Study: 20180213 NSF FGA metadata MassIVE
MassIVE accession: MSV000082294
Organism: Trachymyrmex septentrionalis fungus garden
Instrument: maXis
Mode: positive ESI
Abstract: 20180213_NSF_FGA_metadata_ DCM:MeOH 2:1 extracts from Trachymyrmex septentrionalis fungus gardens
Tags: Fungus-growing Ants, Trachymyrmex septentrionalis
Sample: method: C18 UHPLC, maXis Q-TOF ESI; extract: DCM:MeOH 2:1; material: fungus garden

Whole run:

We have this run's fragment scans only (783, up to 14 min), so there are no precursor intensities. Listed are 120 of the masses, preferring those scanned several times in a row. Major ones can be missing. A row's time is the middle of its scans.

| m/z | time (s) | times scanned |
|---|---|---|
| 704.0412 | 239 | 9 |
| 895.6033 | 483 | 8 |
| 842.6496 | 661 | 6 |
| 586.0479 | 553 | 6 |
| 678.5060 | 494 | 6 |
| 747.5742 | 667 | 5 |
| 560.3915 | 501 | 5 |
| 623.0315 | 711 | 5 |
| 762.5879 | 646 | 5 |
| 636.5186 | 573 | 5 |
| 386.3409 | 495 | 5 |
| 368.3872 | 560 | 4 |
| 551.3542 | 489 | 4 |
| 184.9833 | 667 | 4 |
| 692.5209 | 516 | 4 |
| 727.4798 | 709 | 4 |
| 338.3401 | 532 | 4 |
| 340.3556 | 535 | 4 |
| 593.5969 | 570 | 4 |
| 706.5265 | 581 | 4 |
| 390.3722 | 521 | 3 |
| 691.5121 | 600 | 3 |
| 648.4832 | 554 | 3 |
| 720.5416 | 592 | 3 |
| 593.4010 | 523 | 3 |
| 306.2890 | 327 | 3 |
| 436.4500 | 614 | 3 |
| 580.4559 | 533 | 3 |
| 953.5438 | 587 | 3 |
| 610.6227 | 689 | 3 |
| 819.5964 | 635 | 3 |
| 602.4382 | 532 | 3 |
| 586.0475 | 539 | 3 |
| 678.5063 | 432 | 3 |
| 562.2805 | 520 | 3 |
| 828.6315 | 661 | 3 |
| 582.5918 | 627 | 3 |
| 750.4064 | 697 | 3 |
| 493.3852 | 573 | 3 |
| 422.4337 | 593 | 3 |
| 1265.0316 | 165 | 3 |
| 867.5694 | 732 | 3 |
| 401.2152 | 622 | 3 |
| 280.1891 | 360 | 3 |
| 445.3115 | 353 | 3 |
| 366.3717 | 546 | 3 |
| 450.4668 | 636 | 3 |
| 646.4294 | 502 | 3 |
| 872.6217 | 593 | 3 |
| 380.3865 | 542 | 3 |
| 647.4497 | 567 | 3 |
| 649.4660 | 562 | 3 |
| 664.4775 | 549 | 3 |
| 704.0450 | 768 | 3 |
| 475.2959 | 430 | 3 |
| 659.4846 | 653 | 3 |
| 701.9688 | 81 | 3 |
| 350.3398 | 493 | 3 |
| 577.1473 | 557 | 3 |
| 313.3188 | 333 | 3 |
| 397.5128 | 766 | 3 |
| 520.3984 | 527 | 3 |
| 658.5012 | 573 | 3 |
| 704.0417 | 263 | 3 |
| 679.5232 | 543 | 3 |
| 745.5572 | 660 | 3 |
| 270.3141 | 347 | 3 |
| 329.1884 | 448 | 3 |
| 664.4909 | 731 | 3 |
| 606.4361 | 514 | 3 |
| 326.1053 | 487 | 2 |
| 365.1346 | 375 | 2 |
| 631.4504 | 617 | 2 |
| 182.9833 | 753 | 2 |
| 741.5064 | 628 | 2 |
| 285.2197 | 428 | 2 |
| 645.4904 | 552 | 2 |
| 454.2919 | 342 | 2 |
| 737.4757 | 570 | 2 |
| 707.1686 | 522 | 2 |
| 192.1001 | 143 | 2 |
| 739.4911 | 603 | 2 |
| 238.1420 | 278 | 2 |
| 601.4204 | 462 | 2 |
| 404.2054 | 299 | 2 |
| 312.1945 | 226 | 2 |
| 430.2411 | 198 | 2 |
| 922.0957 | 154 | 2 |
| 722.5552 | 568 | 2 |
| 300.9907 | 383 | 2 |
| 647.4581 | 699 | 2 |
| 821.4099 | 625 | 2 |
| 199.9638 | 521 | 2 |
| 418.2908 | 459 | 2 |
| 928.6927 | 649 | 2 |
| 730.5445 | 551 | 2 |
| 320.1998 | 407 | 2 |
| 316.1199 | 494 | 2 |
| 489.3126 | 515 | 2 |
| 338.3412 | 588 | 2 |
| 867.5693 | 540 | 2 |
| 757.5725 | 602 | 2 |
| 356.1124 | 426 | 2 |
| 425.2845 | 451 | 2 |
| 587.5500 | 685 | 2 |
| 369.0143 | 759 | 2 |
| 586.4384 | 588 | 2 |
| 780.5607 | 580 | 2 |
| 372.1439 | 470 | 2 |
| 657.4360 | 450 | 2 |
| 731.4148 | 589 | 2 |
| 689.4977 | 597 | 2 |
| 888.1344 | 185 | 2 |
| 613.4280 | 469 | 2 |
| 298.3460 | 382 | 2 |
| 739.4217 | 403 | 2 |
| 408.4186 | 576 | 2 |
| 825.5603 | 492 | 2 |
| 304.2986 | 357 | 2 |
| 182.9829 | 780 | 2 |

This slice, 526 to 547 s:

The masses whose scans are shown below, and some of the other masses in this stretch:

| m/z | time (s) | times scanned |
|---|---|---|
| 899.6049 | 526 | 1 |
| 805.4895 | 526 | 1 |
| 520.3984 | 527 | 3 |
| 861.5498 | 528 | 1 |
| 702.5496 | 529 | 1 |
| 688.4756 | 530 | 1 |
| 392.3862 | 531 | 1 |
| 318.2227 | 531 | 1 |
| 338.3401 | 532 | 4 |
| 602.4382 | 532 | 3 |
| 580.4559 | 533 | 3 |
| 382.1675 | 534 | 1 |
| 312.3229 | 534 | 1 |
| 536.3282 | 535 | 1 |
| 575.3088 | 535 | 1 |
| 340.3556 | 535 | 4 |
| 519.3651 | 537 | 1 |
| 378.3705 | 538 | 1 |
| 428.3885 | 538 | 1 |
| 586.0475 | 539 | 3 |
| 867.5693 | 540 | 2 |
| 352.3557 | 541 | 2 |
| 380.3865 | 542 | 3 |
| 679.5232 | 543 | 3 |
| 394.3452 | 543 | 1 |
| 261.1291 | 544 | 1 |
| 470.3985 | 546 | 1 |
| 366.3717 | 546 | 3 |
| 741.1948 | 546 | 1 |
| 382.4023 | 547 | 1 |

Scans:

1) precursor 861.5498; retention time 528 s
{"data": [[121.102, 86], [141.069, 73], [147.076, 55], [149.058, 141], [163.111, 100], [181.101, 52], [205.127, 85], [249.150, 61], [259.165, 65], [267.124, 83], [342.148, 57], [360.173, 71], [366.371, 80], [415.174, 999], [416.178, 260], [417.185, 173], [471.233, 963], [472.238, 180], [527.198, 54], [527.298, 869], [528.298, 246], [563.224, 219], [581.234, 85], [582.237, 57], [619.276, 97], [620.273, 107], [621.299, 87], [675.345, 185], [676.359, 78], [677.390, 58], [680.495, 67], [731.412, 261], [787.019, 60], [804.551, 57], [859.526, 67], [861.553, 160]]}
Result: Small ions: 141.069 C11H9+, 121.102 C9H13+.

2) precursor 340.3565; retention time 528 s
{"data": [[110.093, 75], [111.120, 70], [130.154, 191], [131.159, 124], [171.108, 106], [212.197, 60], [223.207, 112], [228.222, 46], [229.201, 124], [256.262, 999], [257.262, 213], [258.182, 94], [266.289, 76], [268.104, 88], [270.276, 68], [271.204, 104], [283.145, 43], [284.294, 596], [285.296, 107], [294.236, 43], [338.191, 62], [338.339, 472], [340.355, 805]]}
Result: C22H46NO+; most likely C22H45NO as [M+H]+. No structure assigned. A better scan would help confirm this.
Chance of each structure for C22H45NO [M+H]+: N-hexylhexadecanamide, CCCCCCCCCCCCCCCC(=O)NCCCCCC: 0.12 | none of these: 0.88
Peak assignments: 340.355 precursor | 284.294 C18H38NO+ (loss of C4H8) | 256.262 C16H34NO+ (loss of C6H12)

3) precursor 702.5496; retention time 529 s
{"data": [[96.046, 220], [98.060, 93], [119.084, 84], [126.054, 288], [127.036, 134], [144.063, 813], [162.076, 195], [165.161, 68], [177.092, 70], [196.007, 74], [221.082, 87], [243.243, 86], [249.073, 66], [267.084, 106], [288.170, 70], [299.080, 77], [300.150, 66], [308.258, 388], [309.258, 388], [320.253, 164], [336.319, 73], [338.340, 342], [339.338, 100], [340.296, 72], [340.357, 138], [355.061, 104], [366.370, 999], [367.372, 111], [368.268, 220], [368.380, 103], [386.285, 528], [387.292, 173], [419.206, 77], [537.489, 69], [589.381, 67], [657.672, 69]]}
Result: Tentative composition C39H76NO9+.
Peak assignments: 386.285 C28H36N+ | 366.370 C24H48NO+ | 340.357 C22H46NO+ | 338.340 C22H44NO+ | 309.258 C23H33+ | 308.258 C19H34NO2+ | 267.084 C13H15O6+ | 249.073 C13H13O5+ | 221.082 C12H13O4+ | 196.007 C4H6NO8+ | 177.092 C11H13O2+ | 162.076 C6H12NO4+ | 126.054 C6H8NO2+ | 119.084 C9H11+ | 98.060 C5H8NO+

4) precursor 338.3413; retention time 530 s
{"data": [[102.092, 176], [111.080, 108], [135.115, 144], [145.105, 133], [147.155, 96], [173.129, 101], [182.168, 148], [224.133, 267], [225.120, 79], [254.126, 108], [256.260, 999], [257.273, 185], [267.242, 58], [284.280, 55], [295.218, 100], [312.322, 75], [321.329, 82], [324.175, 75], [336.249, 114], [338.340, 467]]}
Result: Tentative composition C22H44NO+. A better scan would help confirm this. Much of the strong signal is not assigned to this ion.

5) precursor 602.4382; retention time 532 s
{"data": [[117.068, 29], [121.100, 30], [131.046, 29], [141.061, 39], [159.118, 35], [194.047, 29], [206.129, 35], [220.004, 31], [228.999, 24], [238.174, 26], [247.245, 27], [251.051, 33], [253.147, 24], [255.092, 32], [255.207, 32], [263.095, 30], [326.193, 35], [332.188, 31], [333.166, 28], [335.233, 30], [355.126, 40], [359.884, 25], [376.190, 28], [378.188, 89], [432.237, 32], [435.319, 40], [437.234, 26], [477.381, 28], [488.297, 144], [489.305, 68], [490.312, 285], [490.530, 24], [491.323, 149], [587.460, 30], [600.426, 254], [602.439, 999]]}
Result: Tentative composition C34H61NNaO6+. A better scan would help confirm this.
Peak assignments: 602.439 precursor | 490.312 C26H45NNaO6+ | 488.297 C26H43NNaO6+ | 432.237 C22H35NNaO6+ | 378.188 C18H29NNaO6+ | 333.166 C17H26NaO5+ | 251.051 C10H12NaO6+ | 131.046 C7H8NaO+

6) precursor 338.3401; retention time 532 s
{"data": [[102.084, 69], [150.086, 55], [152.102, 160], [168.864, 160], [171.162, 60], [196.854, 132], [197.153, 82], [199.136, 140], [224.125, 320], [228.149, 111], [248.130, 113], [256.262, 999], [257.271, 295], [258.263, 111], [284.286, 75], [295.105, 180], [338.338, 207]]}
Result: The ion is C22H44NO+. A better scan would help confirm this.

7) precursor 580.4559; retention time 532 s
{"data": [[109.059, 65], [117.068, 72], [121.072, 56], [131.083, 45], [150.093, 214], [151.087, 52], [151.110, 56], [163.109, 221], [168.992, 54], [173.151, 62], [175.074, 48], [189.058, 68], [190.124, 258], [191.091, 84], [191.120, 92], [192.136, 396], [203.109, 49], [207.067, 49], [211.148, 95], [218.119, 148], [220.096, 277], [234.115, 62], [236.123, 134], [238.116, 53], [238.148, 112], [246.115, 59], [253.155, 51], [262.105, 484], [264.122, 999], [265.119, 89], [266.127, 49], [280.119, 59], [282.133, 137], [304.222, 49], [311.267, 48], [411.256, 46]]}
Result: Tentative composition C34H62NO6+. Another ion of the same compound would help confirm this.
Peak assignments: 282.133 C14H20NO5+ | 280.119 C14H18NO5+ | 264.122 C14H18NO4+ | 262.105 C14H16NO4+ | 220.096 C12H14NO3+ | 218.119 C13H16NO2+ | 211.148 C16H19+ | 191.091 C8H15O5+ | 190.124 C12H16NO+ | 175.074 C11H11O2+

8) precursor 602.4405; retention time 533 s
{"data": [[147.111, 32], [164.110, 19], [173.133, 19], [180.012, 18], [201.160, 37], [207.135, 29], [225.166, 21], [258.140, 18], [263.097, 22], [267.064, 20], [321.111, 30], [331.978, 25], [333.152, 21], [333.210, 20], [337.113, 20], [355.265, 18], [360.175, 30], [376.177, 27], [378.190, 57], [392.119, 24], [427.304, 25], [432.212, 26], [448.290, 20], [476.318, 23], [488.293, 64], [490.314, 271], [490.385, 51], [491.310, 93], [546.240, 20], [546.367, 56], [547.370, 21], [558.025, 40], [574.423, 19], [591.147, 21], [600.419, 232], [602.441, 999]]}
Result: Tentative composition C34H61NNaO6+. A better scan would help confirm this.

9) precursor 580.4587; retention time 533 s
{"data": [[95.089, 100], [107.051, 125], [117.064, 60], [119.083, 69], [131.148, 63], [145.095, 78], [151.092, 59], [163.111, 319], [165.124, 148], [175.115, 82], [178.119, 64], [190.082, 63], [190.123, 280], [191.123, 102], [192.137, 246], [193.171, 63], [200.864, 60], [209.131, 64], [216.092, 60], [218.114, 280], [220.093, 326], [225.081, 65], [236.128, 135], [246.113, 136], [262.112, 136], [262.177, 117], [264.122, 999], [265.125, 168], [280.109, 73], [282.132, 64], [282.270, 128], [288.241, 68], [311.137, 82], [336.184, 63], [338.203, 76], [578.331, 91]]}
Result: Tentative composition C34H62NO6+. Another ion of the same compound would help confirm this.
Peak assignments: 282.132 C14H20NO5+ | 264.122 C14H18NO4+ | 246.113 C14H16NO3+ | 236.128 C13H18NO3+ | 209.131 C16H17+ | 192.137 C12H18NO+ | 190.123 C12H16NO+ | 163.111 C11H15O+

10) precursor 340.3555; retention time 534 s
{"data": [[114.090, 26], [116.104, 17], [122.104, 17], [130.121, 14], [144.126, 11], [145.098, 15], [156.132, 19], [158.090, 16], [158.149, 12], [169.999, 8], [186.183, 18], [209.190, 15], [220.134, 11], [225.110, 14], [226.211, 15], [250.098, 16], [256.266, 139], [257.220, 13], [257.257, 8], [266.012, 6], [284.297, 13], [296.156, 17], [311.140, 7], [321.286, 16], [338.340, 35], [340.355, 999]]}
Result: C22H46NO+; most likely C22H45NO as [M+H]+. No structure assigned.

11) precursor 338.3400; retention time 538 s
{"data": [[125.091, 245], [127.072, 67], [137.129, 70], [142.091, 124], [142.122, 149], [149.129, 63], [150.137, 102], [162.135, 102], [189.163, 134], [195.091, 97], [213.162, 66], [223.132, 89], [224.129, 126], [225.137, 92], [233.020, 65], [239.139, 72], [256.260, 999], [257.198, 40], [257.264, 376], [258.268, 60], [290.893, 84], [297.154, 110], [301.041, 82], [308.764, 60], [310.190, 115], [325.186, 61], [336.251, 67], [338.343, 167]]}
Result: Tentative composition C22H44NO+. Much of the strong signal is not assigned to this ion.

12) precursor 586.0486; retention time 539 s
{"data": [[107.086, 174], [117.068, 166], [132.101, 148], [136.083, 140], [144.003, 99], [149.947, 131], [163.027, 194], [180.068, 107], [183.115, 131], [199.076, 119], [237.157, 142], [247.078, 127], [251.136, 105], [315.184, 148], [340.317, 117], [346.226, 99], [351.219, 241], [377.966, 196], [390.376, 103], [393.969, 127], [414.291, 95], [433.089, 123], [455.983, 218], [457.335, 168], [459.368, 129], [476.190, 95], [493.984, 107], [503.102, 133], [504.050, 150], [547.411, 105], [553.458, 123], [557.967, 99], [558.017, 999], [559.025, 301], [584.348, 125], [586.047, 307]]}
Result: Neutral losses: C2H4 to 558.017. Small ions: 107.086 C8H11+.

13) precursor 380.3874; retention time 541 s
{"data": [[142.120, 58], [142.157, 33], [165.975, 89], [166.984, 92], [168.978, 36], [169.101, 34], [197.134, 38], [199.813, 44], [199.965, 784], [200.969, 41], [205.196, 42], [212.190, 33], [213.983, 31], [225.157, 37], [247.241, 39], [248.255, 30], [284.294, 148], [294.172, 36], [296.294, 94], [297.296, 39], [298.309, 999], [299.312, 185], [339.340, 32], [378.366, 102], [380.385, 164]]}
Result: C25H50NO+; most likely C25H49NO as [M+H]+. No structure assigned.
Chance of each structure for C25H49NO [M+H]+: CCCCCCCCCCCCCCCCCCC(=O)NC1CCCCC1 (in silico): 0.13 | CCCCCCCCCCCCCCCCCC(=O)N(C)C1CCCCC1 (in silico): 0.06 | none of these: 0.81
Peak assignments: 380.385 precursor | 298.309 C19H40NO+ (loss of C6H10) | 296.294 C19H38NO+ (loss of C6H12) | 284.294 C18H38NO+ (loss of C7H12) | 205.196 C15H25+

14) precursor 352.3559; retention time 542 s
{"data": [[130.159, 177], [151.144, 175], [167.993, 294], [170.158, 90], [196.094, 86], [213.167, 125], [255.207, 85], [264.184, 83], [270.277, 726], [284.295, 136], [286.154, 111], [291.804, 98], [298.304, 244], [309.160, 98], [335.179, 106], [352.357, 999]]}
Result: Neutral losses: C5H8 to 284.295. Small ions: 130.159 C8H20N+.

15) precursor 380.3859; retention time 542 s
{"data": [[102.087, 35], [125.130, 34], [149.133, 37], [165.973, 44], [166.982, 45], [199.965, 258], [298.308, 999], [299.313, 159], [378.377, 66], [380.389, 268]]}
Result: C25H50NO+; most likely C25H49NO as [M+H]+. No structure assigned.
Chance of each structure for C25H49NO [M+H]+: CCCCCCCCCCCCCCCCCCC(=O)NC1CCCCC1 (in silico): 0.13 | CCCCCCCCCCCCCCCCCC(=O)N(C)C1CCCCC1 (in silico): 0.06 | none of these: 0.81
Peak assignments: 380.389 precursor | 298.308 C19H40NO+ (loss of C6H10)

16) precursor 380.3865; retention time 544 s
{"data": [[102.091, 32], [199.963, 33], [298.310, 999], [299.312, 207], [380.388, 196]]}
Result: C25H50NO+; most likely C25H49NO as [M+H]+. No structure assigned.
Peak assignments: 380.388 precursor | 298.310 C19H40NO+ (loss of C6H10)

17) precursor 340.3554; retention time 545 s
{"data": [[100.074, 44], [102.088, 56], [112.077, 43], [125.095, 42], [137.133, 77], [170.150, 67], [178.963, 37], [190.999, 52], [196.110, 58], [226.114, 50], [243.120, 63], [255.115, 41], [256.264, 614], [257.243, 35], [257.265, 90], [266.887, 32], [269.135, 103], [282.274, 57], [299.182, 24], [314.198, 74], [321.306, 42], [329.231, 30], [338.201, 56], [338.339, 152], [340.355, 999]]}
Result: Tentatively N-hexylhexadecanamide, CCCCCCCCCCCCCCCC(=O)NCCCCCC or a related isomer (C22H45NO, [M+H]+).
Chance of each structure for C22H45NO [M+H]+: N-hexylhexadecanamide, CCCCCCCCCCCCCCCC(=O)NCCCCCC: 0.35 | none of these: 0.65
Peak assignments: 340.355 precursor | 256.264 C16H34NO+ (loss of C6H12) | 137.133 C10H17+ | 125.095 C8H13O+

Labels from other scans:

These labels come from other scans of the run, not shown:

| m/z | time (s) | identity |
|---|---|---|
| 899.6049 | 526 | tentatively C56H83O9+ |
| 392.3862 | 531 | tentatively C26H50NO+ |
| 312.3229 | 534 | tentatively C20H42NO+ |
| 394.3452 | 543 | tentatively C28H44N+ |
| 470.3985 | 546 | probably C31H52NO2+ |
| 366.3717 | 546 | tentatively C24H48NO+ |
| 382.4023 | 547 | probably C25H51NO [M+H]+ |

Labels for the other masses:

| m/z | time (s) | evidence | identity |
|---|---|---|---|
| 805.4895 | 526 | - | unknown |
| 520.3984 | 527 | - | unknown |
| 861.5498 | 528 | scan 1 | unknown |
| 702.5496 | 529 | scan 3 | tentatively C39H76NO9+ |
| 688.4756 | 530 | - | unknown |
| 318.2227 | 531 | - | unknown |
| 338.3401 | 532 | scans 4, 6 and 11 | tentatively C22H44NO+ (the spectrum may be mixed) |
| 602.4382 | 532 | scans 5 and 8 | tentatively C34H61NNaO6+ |
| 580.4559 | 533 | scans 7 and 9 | tentatively C34H62NO6+ |
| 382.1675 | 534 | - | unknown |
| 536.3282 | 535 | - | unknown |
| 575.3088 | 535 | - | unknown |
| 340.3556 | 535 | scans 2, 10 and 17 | tentatively N-hexylhexadecanamide or an isomer, C22H45NO [M+H]+, usually a lab contaminant |
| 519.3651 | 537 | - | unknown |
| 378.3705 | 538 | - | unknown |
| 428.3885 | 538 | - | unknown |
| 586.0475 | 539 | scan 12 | unknown |
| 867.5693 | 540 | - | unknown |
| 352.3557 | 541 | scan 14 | unknown |
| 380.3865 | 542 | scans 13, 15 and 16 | probably C25H49NO [M+H]+ |
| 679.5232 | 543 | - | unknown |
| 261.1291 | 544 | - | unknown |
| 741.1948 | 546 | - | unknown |